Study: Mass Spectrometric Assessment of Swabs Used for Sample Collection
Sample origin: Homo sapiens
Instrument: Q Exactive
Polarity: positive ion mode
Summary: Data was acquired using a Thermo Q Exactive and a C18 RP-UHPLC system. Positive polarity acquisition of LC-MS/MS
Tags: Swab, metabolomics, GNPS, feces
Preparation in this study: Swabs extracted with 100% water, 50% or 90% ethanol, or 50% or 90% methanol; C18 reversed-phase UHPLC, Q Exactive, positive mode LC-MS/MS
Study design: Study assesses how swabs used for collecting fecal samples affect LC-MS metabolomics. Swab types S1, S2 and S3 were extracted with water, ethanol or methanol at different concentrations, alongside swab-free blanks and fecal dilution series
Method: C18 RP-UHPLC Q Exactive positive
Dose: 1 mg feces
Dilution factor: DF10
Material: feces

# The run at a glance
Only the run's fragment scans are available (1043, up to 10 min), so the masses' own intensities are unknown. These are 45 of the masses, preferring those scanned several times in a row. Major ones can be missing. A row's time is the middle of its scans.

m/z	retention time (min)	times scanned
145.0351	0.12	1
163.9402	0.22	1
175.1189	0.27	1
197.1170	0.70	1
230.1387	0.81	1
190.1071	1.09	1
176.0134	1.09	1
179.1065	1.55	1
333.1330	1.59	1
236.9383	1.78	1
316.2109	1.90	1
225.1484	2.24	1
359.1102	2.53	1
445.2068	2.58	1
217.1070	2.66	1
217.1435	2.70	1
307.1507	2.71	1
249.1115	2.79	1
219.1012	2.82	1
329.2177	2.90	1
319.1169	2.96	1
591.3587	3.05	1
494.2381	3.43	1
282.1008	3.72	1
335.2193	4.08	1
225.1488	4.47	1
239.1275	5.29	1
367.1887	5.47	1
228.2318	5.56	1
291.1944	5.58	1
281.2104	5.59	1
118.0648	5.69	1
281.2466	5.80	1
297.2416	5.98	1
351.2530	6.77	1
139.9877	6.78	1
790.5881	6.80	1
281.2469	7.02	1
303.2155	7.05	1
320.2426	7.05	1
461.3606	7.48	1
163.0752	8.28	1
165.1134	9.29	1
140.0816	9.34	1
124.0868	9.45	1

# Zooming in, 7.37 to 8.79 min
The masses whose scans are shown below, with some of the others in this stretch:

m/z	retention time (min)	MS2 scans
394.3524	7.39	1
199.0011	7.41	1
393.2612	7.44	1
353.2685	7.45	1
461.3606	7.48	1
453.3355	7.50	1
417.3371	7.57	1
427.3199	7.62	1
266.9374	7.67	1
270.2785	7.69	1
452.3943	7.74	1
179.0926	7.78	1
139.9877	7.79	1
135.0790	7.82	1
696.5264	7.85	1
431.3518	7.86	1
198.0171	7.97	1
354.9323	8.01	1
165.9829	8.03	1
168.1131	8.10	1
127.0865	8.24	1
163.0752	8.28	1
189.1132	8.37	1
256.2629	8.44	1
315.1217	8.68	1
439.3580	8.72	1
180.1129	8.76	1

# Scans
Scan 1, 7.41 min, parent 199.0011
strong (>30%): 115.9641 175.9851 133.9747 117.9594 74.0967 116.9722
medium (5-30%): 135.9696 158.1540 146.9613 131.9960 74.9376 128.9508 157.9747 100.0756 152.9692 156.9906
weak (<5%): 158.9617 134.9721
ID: Reads as inorganic or metal-containing ion.

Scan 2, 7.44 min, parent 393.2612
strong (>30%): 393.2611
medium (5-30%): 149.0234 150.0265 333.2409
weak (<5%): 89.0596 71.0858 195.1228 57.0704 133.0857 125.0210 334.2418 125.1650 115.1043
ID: Losses from the precursor: C2H4O2 to 333.2409. Likely formula C21H38O5 ([M+Na]+, ion C21H38NaO5+).

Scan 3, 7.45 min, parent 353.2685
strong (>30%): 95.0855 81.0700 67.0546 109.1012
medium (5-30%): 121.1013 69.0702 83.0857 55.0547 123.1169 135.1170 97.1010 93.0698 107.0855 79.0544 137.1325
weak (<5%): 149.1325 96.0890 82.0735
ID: Likely the lipid MG 18:3 (C21H36O4, [M+H]+).

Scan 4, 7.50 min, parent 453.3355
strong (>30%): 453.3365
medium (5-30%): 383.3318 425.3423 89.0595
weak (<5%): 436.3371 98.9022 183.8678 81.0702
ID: Losses from the precursor: CO to 425.3423. Fragments: 425.3423 C29H45O2+, 383.3318 C27H43O+. Best ion formula, uncertain: C30H45O3+.

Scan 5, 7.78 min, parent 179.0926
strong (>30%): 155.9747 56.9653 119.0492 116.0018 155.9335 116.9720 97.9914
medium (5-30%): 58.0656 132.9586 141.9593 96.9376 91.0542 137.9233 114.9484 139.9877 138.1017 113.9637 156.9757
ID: Composition C8H11N4O+; not identified further. This scan alone may not settle the call. Some main peaks are unassigned, so the spectrum may be mixed.

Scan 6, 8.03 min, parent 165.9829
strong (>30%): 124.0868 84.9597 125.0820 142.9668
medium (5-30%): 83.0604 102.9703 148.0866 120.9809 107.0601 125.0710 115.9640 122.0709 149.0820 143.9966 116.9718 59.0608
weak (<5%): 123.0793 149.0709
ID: Reads as inorganic or metal-containing ion. This scan alone may not settle the call.

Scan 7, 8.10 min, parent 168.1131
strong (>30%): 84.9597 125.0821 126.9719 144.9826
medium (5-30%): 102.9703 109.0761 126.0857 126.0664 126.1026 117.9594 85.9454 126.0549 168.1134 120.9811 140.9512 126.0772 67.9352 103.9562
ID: Losses from the precursor: C2H2O to 126.1026, C3H6 to 126.0664. Assigned ions: 126.0664 C5H8N3O+, 109.0761 C6H9N2+. Likely formula C8H13N3O ([M+H]+, ion C8H14N3O+). Some main peaks are unassigned, so the spectrum may be mixed.

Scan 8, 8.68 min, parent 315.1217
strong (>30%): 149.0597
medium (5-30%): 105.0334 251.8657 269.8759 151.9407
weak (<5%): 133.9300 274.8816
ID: Tentatively Diethylene glycol dibenzoate, O=C(OCCOCCOC(=O)c1ccccc1)c1ccccc1 (C18H18O5, [M+H]+). This scan alone may not settle the call.
Chance of each structure for C18H18O5 [M+H]+: Diethylene glycol dibenzoate, O=C(OCCOCCOC(=O)c1ccccc1)c1ccccc1 0.55; not listed 0.45

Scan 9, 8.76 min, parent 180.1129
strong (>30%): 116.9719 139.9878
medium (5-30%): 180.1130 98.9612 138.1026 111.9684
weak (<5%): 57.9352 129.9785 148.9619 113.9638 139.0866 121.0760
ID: Best ion formula, uncertain: C9H14N3O+. This spectrum alone may not be enough to confirm it. Some main peaks are unassigned, so the spectrum may be mixed.

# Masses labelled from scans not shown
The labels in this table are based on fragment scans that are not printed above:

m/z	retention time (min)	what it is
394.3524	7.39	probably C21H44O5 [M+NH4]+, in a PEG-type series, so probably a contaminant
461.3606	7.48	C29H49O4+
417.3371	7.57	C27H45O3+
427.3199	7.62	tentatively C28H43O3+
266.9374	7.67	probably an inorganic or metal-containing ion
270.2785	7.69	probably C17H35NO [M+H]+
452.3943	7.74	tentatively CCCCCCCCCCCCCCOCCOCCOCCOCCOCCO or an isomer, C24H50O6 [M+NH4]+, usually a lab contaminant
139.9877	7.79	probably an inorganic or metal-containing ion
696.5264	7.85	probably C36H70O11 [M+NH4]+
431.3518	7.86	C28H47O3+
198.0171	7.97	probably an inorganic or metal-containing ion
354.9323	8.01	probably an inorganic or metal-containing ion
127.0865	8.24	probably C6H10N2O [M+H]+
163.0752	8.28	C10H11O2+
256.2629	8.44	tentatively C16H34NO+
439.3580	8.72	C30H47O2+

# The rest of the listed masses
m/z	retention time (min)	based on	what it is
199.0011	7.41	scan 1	probably an inorganic or metal-containing ion
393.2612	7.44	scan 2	probably C21H38O5 [M+Na]+
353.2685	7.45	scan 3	likely MG 18:3, C21H36O4 [M+H]+
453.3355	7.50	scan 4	tentatively C30H45O3+
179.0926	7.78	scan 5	probably C8H11N4O+ (the spectrum may be mixed)
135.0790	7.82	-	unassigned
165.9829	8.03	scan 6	probably an inorganic or metal-containing ion
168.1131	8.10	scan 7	probably C8H13N3O [M+H]+ (the spectrum may be mixed)
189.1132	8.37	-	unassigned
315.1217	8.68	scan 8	tentatively Diethylene glycol dibenzoate, C18H18O5 [M+H]+, usually a lab contaminant
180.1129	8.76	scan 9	tentatively C9H14N3O+ (the spectrum may be mixed)